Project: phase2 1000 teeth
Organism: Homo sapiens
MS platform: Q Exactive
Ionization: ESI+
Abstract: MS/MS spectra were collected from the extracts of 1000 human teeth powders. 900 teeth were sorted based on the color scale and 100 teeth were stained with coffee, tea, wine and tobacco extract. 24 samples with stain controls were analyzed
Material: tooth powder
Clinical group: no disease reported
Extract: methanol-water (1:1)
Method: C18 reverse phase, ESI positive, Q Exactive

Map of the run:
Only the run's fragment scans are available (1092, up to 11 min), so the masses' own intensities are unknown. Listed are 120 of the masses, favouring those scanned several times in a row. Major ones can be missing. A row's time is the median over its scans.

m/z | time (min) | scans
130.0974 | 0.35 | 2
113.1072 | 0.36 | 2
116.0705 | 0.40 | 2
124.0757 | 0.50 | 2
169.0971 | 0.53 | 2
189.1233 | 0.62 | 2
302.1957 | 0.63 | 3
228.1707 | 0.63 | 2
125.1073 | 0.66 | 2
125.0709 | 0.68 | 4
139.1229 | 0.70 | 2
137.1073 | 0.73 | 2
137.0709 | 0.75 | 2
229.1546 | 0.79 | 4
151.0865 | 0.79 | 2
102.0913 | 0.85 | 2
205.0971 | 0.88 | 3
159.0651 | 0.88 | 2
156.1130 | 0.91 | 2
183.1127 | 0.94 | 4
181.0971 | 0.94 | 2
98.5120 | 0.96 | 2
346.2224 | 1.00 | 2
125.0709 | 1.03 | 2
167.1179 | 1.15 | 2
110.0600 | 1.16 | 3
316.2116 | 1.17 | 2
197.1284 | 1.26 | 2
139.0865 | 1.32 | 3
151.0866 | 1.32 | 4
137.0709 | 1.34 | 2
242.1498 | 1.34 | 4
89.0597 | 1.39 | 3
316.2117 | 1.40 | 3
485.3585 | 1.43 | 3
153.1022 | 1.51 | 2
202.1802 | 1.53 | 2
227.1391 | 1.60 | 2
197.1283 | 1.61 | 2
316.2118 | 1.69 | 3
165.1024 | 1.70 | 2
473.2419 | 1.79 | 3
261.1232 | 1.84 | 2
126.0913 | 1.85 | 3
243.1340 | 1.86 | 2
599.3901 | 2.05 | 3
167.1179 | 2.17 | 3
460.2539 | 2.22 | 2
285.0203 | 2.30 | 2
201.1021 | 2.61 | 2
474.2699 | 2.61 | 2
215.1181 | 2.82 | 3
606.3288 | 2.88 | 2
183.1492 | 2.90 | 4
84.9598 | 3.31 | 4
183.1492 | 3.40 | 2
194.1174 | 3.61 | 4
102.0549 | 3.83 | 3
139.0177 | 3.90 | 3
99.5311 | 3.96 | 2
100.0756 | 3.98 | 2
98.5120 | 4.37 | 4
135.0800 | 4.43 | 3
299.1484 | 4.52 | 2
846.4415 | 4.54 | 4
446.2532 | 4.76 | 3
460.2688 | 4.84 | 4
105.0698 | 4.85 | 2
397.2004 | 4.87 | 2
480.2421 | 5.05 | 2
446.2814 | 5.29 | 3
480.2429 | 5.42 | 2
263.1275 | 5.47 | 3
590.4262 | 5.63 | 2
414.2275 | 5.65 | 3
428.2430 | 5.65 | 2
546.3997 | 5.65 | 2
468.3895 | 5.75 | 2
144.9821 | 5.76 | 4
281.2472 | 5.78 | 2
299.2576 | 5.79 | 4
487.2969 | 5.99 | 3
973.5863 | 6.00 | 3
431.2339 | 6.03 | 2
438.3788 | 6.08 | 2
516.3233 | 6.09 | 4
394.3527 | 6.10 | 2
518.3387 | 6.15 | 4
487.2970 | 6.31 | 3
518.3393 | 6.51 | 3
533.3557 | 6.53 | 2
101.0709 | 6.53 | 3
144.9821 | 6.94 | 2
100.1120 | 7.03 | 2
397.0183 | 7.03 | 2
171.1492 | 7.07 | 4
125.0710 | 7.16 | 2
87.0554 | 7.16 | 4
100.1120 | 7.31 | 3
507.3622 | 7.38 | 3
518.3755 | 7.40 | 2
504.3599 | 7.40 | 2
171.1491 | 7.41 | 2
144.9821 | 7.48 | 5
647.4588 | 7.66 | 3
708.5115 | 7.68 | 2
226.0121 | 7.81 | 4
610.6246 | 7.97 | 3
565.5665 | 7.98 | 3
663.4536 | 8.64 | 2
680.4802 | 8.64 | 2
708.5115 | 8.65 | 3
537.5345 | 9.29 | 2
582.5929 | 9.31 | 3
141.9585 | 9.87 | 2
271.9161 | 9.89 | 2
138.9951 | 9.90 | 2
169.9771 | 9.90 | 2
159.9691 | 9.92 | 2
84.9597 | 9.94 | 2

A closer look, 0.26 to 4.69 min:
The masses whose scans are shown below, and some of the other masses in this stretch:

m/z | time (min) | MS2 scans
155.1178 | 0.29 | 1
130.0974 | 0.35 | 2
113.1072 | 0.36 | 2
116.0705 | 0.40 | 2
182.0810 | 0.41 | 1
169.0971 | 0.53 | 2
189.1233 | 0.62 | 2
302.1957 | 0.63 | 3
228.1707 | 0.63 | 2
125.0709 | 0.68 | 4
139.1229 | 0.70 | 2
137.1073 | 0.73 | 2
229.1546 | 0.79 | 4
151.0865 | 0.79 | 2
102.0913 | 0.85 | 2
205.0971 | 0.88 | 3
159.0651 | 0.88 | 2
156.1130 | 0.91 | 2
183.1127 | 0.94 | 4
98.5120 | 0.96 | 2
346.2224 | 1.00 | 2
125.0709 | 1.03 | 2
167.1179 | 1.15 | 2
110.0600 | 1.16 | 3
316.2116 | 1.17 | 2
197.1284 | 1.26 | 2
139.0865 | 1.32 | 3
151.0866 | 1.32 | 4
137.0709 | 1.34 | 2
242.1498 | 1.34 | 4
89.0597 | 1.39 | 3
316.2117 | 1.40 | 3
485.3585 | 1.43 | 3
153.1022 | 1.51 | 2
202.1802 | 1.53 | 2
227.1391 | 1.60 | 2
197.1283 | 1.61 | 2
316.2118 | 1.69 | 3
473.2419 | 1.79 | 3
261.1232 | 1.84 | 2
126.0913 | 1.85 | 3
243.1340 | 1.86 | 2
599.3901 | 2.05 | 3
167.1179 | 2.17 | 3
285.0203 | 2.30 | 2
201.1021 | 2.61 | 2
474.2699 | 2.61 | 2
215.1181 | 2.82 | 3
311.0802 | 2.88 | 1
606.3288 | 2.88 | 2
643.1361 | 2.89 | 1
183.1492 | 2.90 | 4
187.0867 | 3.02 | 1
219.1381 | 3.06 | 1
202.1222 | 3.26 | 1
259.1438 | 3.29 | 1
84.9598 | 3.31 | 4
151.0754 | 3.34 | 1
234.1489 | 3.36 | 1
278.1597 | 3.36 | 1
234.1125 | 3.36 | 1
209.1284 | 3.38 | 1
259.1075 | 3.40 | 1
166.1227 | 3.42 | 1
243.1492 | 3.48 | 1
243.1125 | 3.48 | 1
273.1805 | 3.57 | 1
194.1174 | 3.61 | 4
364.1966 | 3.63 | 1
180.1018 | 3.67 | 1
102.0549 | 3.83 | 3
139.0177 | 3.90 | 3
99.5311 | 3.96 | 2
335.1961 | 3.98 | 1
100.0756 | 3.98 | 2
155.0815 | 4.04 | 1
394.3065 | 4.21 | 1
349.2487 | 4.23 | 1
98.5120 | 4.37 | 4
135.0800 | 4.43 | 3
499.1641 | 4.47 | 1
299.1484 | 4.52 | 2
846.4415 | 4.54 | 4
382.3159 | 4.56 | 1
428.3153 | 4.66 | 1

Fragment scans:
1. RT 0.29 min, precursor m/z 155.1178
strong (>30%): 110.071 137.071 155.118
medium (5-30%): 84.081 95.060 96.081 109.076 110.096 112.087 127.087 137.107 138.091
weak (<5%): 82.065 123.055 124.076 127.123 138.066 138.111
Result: Ion formula probably C8H15N2O+.

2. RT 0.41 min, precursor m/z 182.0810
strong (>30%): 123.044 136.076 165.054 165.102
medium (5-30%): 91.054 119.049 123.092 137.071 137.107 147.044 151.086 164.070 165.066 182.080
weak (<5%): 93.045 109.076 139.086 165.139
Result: Likely Tyrosine, NC(Cc1ccc(O)cc1)C(=O)O (C9H11NO3, [M+H]+). (p = 0.85). Class: Carboxylic acids and derivatives.
Fragment ions:
91.054 C7H7+ benzyl/tropylium
119.049 C8H7O+ (loss of CH5NO2)
123.044 C7H7O2+ (loss of C2H5NO)
136.076 C8H10NO+ tyrosine immonium
147.044 C9H7O2+ (loss of H2O + NH3)
164.070 C9H10NO2+ (loss of H2O)
165.054 C9H9O3+ (loss of NH3)
182.080 C9H12NO3+ (precursor)
Possible structures for C9H11NO3 [M+H]+ (probability):
Tyrosine, NC(Cc1ccc(O)cc1)C(=O)O (85%)
other (15%)

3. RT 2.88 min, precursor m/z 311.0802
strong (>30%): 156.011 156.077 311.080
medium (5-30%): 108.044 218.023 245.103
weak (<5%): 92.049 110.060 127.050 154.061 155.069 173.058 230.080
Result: [M+H]+ of Sulfadimethoxine (C12H14N4O4S); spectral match. COc1cc(NS(=O)(=O)c2ccc(N)cc2)nc(OC)n1. (Benzene and substituted derivatives).
Fragment ions:
92.049 C6H6N+ (*c1ccc(N)cc1)
108.044 C6H6NO+
110.060 C6H8NO+
127.050 C5H7N2O2+
154.061 C6H8N3O2+ (*Nc1cc(OC)nc(OC)n1)
156.011 C6H6NO2S+ (*S(=O)(=O)c1ccc(N)cc1)
156.077 C6H10N3O2+ (*Nc1cc(OC)nc(OC)n1)
218.023 C6H8N3O4S+ (*S(=O)(=O)Nc1cc(OC)nc(OC)n1)
245.103 C12H13N4O2+ (loss of H2O2S)
311.080 C12H15N4O4S+ (precursor)

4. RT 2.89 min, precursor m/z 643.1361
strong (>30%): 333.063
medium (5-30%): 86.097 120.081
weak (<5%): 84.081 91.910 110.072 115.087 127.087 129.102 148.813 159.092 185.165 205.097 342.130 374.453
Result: Elutes with scan 3, and the two masses fit one molecule, C12H14N4O4S, as [M+H]+ there and [2M+Na]+ here. Without that clue: Low-mass fragments fit 120.081 C8H10N+, 86.097 C5H12N+. No formula scored well. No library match.

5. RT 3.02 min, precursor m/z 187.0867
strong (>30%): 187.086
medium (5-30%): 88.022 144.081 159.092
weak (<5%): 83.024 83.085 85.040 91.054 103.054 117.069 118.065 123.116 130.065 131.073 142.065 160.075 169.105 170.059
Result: The ion is C11H11N2O+. (p = 0.99).
Fragment ions:
83.024 C3H3N2O+
85.040 C3H5N2O+
91.054 C7H7+ (loss of C4H4N2O)
103.054 C8H7+ (loss of C3H4N2O)
117.069 C9H9+ (loss of C2H2N2O)
118.065 C8H8N+ (loss of C3H3NO)
130.065 C9H8N+ (loss of C2H3NO)
131.073 C9H9N+•
142.065 C10H8N+ (loss of CH3NO)
144.081 C10H10N+ (loss of HNCO)
159.092 C10H11N2+ (loss of CO)
160.075 C10H10NO+ (loss of HCN)
187.086 C11H11N2O+ (precursor)

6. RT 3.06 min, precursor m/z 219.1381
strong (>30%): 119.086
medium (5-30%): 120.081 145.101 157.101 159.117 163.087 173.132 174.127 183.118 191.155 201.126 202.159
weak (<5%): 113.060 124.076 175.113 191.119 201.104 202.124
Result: Precursor loses C2H4O2 to 159.117. Candidate ion formulas, none certain: C14H19O2+ 0.92. Under C14H19O2+: assigned ions: 183.118 C14H15+, 173.132 C13H17+, 159.117 C12H15+, 157.101 C12H13+, 145.101 C11H13+, 119.086 C9H11+, 113.060 C6H9O2+. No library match.

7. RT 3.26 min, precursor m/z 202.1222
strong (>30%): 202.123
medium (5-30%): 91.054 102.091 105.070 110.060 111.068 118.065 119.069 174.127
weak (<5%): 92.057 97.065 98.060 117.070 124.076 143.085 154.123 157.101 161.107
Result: The ion is C13H16NO+. (p = 0.98).
Fragment ions:
91.054 C7H7+
97.065 C6H9O+
98.060 C5H8NO+
102.091 C5H12NO+
105.070 C8H9+ (loss of C5H7NO)
110.060 C6H8NO+ (loss of C7H8)
117.070 C9H9+ (loss of C4H7NO)
118.065 C8H8N+ (loss of C5H8O)
124.076 C7H10NO+ (loss of C6H6)
143.085 C11H11+ (loss of C2H5NO)
157.101 C12H13+ (loss of CH3NO)
174.127 C12H16N+ (loss of CO)
202.123 C13H16NO+ (precursor)

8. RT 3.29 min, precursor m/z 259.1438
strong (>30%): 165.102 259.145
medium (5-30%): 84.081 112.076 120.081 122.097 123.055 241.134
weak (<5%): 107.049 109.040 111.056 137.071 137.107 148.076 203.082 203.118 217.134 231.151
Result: [M+H]+ of C15H18N2O2; a weak lead is 3-butan-2-yl-6-[(4-hydroxyphenyl)methyl]-1H-pyrazin-2-one, CCC(C)c1ncc(Cc2ccc(O)cc2)[nH]c1=O or something close to it. (p = 0.50).
Fragment ions:
84.081 C5H10N+
107.049 C7H7O+
109.040 C5H5N2O+
111.056 C5H7N2O+
112.076 C6H10NO+
120.081 C8H10N+
122.097 C8H12N+
123.055 C6H7N2O+
137.071 C7H9N2O+
137.107 C8H13N2+
148.076 C9H10NO+
165.102 C9H13N2O+ (loss of C6H6O)
203.082 C11H11N2O2+ (loss of C4H8)
203.118 C12H15N2O+ (loss of C3H4O)
217.134 C13H17N2O+ (loss of C2H2O)
241.134 C15H17N2O+ (loss of H2O)
259.145 C15H19N2O2+ (precursor)
Possible structures for C15H18N2O2 [M+H]+ (probability):
3-butan-2-yl-6-[(4-hydroxyphenyl)methyl]-1H-pyrazin-2-one, CCC(C)c1ncc(Cc2ccc(O)cc2)[nH]c1=O (35%)
3-benzyl-6-(2-methylpropylidene)piperazine-2,5-dione, CC(C)C=C1NC(=O)C(Cc2ccccc2)NC1=O (7%)
lumizinone A, CC(C)Cc1ncc(Cc2ccc(O)cc2)[nH]c1=O (4%)
other (54%)

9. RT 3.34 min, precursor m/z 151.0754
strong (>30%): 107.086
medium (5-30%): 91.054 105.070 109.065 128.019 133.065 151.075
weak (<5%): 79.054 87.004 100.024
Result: Likely formula C9H10O2 ([M+H]+, ion C9H11O2+). (p = 0.98). Class: Benzene and substituted derivatives.
Fragment ions:
91.054 C7H7+ (loss of C2H4O2)
105.070 C8H9+ (loss of CH2O2)
107.086 C8H11+ (loss of CO2)
109.065 C7H9O+ (loss of C2H2O)
133.065 C9H9O+ (loss of H2O)
151.075 C9H11O2+ (precursor)
Possible structures for C9H10O2 [M+H]+ (probability):
3,4-Dimethylbenzoic acid, Cc1ccc(C(=O)O)cc1C (23%)
Hydrocinnamic acid, O=C(O)CCc1ccccc1 (9%)
3,5-dimethylbenzoic acid, Cc1cc(C)cc(C(=O)O)c1 (8%)
2,3-dimethylbenzoic acid, Cc1cccc(C(=O)O)c1C (7%)
2,4-dimethylbenzoic acid, Cc1ccc(C(=O)O)c(C)c1 (5%)
other (48%)

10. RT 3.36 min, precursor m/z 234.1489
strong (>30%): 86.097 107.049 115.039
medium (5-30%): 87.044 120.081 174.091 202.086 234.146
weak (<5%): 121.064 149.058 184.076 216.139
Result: The ion is C14H20NO2+. (p = 1.00).
Fragment ions:
86.097 C5H12N+
87.044 C4H7O2+
107.049 C7H7O+
120.081 C8H10N+
174.091 C11H12NO+ (loss of C3H8O)
234.146 C14H20NO2+ (precursor)

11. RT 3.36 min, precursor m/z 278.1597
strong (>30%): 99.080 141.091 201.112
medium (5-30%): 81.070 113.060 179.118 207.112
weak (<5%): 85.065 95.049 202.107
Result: Likely formula C12H20O6 ([M+NH4]+, ion C12H24NO6+). (p = 0.98).
Fragment ions:
81.070 C6H9+
95.049 C6H7O+
99.080 C6H11O+
113.060 C6H9O2+
141.091 C8H13O2+
201.112 C10H17O4+ (loss of C2H7NO2)

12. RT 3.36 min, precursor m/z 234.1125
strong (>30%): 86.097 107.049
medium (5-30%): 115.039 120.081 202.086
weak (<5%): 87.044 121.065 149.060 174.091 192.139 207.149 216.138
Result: The ion is C13H16NO3+. (p = 0.99).
Fragment ions:
86.097 C5H12N+
107.049 C7H7O+
115.039 C5H7O3+
120.081 C8H10N+
202.086 C12H12NO2+ (loss of CH4O)
Possible structures for C13H15NO3 [M+H]+ (probability):
methyl 4-(2,3-dihydroindol-1-yl)-4-oxobutanoate, COC(=O)CCC(=O)N1CCc2ccccc21 (18%)
COC(=O)CCC(=O)NC=Cc1ccccc1 (in silico) (6%)
other (76%)

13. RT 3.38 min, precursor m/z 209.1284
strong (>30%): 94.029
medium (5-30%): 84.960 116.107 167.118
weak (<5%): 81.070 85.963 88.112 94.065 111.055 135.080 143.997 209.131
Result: The ion is C11H17N2O2+. (p = 1.00).
Fragment ions:
94.029 C5H4NO+
111.055 C5H7N2O+ (loss of C6H10O)
116.107 C6H14NO+ (loss of C5H3NO)
167.118 C9H15N2O+ (loss of C2H2O)
209.131 C11H17N2O2+ (precursor)

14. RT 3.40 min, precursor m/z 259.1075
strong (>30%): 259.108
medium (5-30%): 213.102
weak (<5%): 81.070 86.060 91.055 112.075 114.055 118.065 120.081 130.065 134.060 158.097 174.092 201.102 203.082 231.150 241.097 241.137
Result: The ion is C14H15N2O3+. (p = 0.99).
Fragment ions:
81.070 C6H9+
86.060 C4H8NO+
91.055 C7H7+
112.075 C6H10NO+
114.055 C5H8NO2+
118.065 C8H8N+
120.081 C8H10N+
130.065 C9H8N+
134.060 C8H8NO+
158.097 C11H12N+
174.092 C11H12NO+ (loss of C3H3NO2)
201.102 C12H13N2O+ (loss of C2H2O2)
203.082 C11H11N2O2+ (loss of C3H4O)
213.102 C13H13N2O+ (loss of CH2O2)
241.097 C14H13N2O2+ (loss of H2O)
259.108 C14H15N2O3+ (precursor)

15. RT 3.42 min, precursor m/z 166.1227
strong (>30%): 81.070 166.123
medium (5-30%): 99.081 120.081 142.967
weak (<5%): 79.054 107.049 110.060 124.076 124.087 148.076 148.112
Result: The ion is C10H16NO+. (p = 1.00).
Fragment ions:
81.070 C6H9+ (loss of C4H7NO)
99.081 C6H11O+ (loss of C4H5N)
110.060 C6H8NO+ (loss of C4H8)
120.081 C8H10N+ (loss of C2H6O)
148.112 C10H14N+ (loss of H2O)
166.123 C10H16NO+ (precursor)

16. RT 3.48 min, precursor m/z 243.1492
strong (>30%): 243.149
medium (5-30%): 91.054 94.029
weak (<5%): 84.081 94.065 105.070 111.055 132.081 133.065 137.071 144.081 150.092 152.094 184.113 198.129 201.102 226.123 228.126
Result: Likely formula C15H18N2O ([M+H]+, ion C15H19N2O+). (p = 0.96).
Fragment ions:
84.081 C5H10N+
91.054 C7H7+
94.029 C5H4NO+
105.070 C8H9+
137.071 C7H9N2O+
150.092 C9H12NO+ (loss of C6H7N)
152.094 C8H12N2O+•
184.113 C13H14N+ (loss of C2H5NO)
198.129 C14H16N+ (loss of CH3NO)
243.149 C15H19N2O+ (precursor)
Possible structures for C15H18N2O [M+H]+ (probability):
CC(C)C=C1N=C(CCc2ccccc2)NC1=O (in silico) (13%)
other (87%)

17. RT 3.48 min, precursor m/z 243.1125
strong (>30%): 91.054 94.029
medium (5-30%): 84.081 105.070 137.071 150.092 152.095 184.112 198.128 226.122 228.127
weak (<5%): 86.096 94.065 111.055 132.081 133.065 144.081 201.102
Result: The ion is C14H15N2O2+. (p = 0.99).
Fragment ions:
84.081 C5H10N+
91.054 C7H7+
94.029 C5H4NO+
105.070 C8H9+
111.055 C5H7N2O+
132.081 C9H10N+
137.071 C7H9N2O+
144.081 C10H10N+ (loss of C4H5NO2)
150.092 C9H12NO+ (loss of C5H3NO)
152.095 C8H12N2O+•
184.112 C13H14N+ (loss of CHNO2)
201.102 C12H13N2O+ (loss of C2H2O)

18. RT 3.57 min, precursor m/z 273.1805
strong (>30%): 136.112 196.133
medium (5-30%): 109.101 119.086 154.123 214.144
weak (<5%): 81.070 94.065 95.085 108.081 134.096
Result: Likely formula C13H21NO4 ([M+NH4]+, ion C13H25N2O4+). (p = 0.97).
Fragment ions:
94.065 C6H8N+
95.085 C7H11+
109.101 C8H13+
119.086 C9H11+
134.096 C9H12N+
136.112 C9H14N+
154.123 C9H16NO+
196.133 C11H18NO2+ (loss of C2H7NO2)
214.144 C11H20NO3+ (loss of C2H5NO)

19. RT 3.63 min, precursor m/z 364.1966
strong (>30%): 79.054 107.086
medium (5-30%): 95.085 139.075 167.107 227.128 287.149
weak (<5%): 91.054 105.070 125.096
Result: Likely formula C16H26O8 ([M+NH4]+, ion C16H30NO8+). (p = 0.99). Class: Carboxylic acids and derivatives.
Fragment ions:
79.054 C6H7+
91.054 C7H7+
95.085 C7H11+
105.070 C8H9+
107.086 C8H11+
139.075 C8H11O2+
167.107 C10H15O2+
227.128 C12H19O4+
287.149 C14H23O6+ (loss of C2H7NO2)
Possible structures for C16H26O8 [M+NH4]+ (probability):
3,6,8-triacetyloxyoctyl acetate, CC(=O)OCCC(CCC(CCOC(C)=O)OC(C)=O)OC(C)=O (20%)
[6-acetyloxy-2,5-bis(acetyloxymethyl)hexyl] acetate, CC(=O)OCC(CCC(COC(C)=O)COC(C)=O)COC(C)=O (8%)
2,7,8-triacetyloxyoctyl acetate, CC(=O)OCC(CCCCC(COC(C)=O)OC(C)=O)OC(C)=O (4%)
(3,5,6-triacetyloxy-2-methylheptyl) acetate, CC(=O)OCC(C)C(CC(OC(C)=O)C(C)OC(C)=O)OC(C)=O (4%)
other (64%)

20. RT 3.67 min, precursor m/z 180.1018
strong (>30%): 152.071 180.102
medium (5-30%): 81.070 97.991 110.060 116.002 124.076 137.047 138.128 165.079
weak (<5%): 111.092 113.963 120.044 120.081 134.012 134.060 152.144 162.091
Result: Likely formula C10H13NO2 ([M+H]+, ion C10H14NO2+). (p = 0.92). Class: Benzene and substituted derivatives.
Fragment ions:
81.070 C6H9+ (loss of C4H5NO2)
110.060 C6H8NO+ (loss of C4H6O)
120.044 C7H6NO+ (loss of C3H8O)
124.076 C7H10NO+ (loss of C3H4O)
137.047 C7H7NO2+•
152.071 C8H10NO2+ (loss of C2H4)
165.079 C9H11NO2+•
180.102 C10H14NO2+ (precursor)
Possible structures for C10H13NO2 [M+H]+ (probability):
ethyl 4-(methylamino)benzoate, CCOC(=O)c1ccc(NC)cc1 (54%)
other (46%)

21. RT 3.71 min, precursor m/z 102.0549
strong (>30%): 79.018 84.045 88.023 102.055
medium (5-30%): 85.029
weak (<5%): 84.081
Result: Likely formula C4H7NO2 ([M+H]+, ion C4H8NO2+).

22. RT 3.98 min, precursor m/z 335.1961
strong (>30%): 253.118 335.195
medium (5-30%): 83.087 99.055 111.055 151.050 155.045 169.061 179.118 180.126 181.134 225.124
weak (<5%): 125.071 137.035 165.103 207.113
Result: Likely formula C18H26N2O4 ([M+H]+, ion C18H27N2O4+). (p = 0.96).
Fragment ions:
99.055 C4H7N2O+
111.055 C5H7N2O+
125.071 C6H9N2O+
151.050 C7H7N2O2+
155.045 C6H7N2O3+
169.061 C7H9N2O3+
179.118 C10H15N2O+
181.134 C10H17N2O+
225.124 C11H17N2O3+
253.118 C12H17N2O4+ (loss of C6H10)
335.195 C18H27N2O4+ (precursor)

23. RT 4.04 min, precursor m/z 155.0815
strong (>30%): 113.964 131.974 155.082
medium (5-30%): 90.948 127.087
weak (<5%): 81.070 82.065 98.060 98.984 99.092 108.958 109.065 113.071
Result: The ion is C7H11N2O2+. Another ion of the same compound would help confirm this. Much of the strong signal is not assigned to this ion.

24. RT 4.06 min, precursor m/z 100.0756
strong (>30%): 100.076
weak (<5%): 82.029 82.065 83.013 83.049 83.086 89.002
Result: Likely formula C5H9NO ([M+H]+, ion C5H10NO+).

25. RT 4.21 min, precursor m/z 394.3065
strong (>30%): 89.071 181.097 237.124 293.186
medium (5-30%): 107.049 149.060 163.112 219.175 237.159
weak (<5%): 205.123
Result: Ion formula probably C22H40N3O3+. (p = 0.66).
Fragment ions:
89.071 C3H9N2O+
107.049 C7H7O+
149.060 C9H9O2+
163.112 C11H15O+
181.097 C9H13N2O2+
219.175 C15H23O+
237.124 C12H17N2O3+
237.159 C13H21N2O2+
293.186 C16H25N2O3+

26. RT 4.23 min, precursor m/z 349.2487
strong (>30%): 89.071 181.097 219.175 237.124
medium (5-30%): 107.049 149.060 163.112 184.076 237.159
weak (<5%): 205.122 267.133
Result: [M+H]+ of C20H32N2O3; best candidate, uncertain: CCC(=O)NNC(=O)CCc1cc(C(C)(C)C)c(O)c(C(C)(C)C)c1. (p = 0.53). Class: Benzene and substituted derivatives.
Fragment ions:
89.071 C3H9N2O+
107.049 C7H7O+
149.060 C9H9O2+
163.112 C11H15O+
181.097 C9H13N2O2+
184.076 C12H10NO+
219.175 C15H23O+
237.124 C12H17N2O3+
237.159 C13H21N2O2+
Possible structures for C20H32N2O3 [M+H]+ (probability):
CCC(=O)NNC(=O)CCc1cc(C(C)(C)C)c(O)c(C(C)(C)C)c1 (53%)
CCC(=O)N(N)C(=O)CCc1cc(C(C)(C)C)c(O)c(C(C)(C)C)c1 (6%)
other (41%)

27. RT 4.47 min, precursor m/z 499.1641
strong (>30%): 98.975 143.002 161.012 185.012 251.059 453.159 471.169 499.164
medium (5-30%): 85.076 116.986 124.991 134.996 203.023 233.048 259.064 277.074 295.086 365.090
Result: Precursor loses CO to 471.169, CH2O2 to 453.159. Low-mass fragments fit 85.076 C4H9N2+. Candidate ion formulas, none certain: C24H27N4O6S+ 0.33. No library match.

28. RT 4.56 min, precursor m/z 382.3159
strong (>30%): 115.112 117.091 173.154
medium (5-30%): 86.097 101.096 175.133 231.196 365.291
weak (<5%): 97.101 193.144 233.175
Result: Likely formula C19H40O6 ([M+NH4]+, ion C19H44NO6+). (p = 0.99). Class: Organooxygen compounds.
Fragment ions:
101.096 C6H13O+
115.112 C7H15O+
117.091 C6H13O2+
173.154 C10H21O2+
175.133 C9H19O3+
365.291 C19H41O6+ (loss of NH3)
Possible structures for C19H40O6 [M+NH4]+ (probability):
5,8,11,14-tetramethyl-4,7,10,13,16-pentaoxaicosan-2-ol, CCCCOCC(C)OCC(C)OCC(C)OCC(C)OCC(C)O (47%)
CCCCOC(C)COC(C)COC(C)COC(C)COC(C)CO (11%)
CC(C)COC(C)COC(C)COC(C)COC(C)COC(C)CO (9%)
other (33%)

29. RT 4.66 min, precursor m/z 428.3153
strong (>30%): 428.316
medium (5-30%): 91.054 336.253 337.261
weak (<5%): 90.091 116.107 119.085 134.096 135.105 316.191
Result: The ion is C27H42NO3+. (p = 1.00).
Fragment ions:
90.091 C4H12NO+
91.054 C7H7+
116.107 C6H14NO+
119.085 C9H11+
316.191 C19H26NO3+
336.253 C20H34NO3+ (loss of C7H8)
337.261 C20H35NO3+•
428.316 C27H42NO3+ (precursor)

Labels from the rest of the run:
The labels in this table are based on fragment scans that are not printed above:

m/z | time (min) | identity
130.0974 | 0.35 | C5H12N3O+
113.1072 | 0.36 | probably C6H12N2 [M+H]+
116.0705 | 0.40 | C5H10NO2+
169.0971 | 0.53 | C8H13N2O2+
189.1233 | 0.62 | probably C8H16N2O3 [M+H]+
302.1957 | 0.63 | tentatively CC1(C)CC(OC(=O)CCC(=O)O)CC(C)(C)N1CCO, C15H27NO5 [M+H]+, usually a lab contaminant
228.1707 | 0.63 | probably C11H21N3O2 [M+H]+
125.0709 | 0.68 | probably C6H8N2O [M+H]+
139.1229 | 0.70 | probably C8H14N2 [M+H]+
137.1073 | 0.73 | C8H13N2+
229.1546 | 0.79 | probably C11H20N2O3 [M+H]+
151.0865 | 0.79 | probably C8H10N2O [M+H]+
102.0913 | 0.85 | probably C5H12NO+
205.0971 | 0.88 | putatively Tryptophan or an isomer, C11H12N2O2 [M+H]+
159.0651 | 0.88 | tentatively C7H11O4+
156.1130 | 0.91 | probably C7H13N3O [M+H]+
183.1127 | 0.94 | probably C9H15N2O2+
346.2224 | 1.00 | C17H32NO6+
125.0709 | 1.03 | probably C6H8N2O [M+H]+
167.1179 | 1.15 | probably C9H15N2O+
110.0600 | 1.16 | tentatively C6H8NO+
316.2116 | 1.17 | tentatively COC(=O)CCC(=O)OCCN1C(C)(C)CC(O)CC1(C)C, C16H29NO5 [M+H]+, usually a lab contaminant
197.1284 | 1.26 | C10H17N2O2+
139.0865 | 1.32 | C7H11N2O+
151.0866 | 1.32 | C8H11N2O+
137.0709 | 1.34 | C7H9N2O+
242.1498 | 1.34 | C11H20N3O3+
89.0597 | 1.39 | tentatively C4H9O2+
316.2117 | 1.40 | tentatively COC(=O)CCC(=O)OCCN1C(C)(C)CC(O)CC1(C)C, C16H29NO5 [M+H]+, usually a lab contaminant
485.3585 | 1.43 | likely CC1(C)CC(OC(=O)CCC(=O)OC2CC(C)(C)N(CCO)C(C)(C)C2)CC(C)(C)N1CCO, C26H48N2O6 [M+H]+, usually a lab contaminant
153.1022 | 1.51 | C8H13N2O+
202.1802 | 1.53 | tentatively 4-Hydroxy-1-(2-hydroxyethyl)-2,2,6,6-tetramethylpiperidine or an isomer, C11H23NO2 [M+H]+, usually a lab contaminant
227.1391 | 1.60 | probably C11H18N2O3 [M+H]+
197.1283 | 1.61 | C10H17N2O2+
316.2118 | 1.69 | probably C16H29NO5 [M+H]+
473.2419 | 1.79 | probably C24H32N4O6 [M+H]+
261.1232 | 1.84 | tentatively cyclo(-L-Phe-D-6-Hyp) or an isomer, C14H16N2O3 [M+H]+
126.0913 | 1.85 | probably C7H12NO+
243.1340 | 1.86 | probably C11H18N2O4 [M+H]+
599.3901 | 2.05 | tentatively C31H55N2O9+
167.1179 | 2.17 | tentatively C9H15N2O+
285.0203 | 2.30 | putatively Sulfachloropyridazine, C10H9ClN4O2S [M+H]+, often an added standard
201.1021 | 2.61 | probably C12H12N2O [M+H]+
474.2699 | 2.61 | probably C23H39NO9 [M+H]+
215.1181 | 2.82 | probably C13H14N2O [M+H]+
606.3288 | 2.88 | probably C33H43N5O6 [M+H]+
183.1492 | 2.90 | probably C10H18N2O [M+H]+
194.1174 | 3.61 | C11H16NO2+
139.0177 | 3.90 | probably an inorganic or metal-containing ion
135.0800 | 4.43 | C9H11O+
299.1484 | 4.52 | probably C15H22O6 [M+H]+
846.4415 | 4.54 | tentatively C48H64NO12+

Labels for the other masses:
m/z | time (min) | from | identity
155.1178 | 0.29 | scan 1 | tentatively C8H15N2O+
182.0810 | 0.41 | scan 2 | likely Tyrosine, C9H11NO3 [M+H]+
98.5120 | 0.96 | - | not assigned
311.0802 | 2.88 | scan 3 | putatively Sulfadimethoxine, C12H14N4O4S [M+H]+, often an added standard
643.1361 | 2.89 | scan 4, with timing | probably [2M+Na]+ of the molecule that gives 311.0802 (putatively Sulfadimethoxine), often an added standard
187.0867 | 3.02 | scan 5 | C11H11N2O+
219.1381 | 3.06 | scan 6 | not assigned
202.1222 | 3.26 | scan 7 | C13H16NO+
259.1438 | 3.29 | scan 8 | tentatively 3-butan-2-yl-6-[(4-hydroxyphenyl)methyl]-1H-pyrazin-2-one or an isomer, C15H18N2O2 [M+H]+
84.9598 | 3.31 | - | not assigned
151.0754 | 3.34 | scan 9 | probably C9H10O2 [M+H]+
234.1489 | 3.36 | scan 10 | C14H20NO2+
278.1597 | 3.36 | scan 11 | probably C12H20O6 [M+NH4]+
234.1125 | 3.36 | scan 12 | C13H16NO3+
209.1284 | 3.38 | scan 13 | C11H17N2O2+
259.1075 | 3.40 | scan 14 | C14H15N2O3+
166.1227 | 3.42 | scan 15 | C10H16NO+
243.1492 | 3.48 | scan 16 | probably C15H18N2O [M+H]+
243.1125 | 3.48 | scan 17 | C14H15N2O2+
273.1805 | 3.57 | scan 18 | probably C13H21NO4 [M+NH4]+
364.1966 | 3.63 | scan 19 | probably C16H26O8 [M+NH4]+
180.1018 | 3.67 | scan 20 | probably C10H13NO2 [M+H]+
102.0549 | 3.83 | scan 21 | probably C4H7NO2 [M+H]+
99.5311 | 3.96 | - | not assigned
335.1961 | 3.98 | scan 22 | probably C18H26N2O4 [M+H]+
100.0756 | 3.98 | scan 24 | probably C5H9NO [M+H]+
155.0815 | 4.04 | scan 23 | probably C7H11N2O2+ (the spectrum may be mixed)
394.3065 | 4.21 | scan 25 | tentatively C22H40N3O3+
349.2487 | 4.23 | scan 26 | tentatively CCC(=O)NNC(=O)CCc1cc(C(C)(C)C)c(O)c(C(C)(C)C)c1, C20H32N2O3 [M+H]+
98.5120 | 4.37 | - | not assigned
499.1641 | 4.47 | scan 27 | not assigned
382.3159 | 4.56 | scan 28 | probably C19H40O6 [M+NH4]+
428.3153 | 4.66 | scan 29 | C27H42NO3+

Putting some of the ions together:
- At 2.88 min, 2 masses probably come from one molecule, putatively Sulfadimethoxine (C12H14N4O4S), often an added standard: 311.0802 [M+H]+ and 643.1361 [2M+Na]+.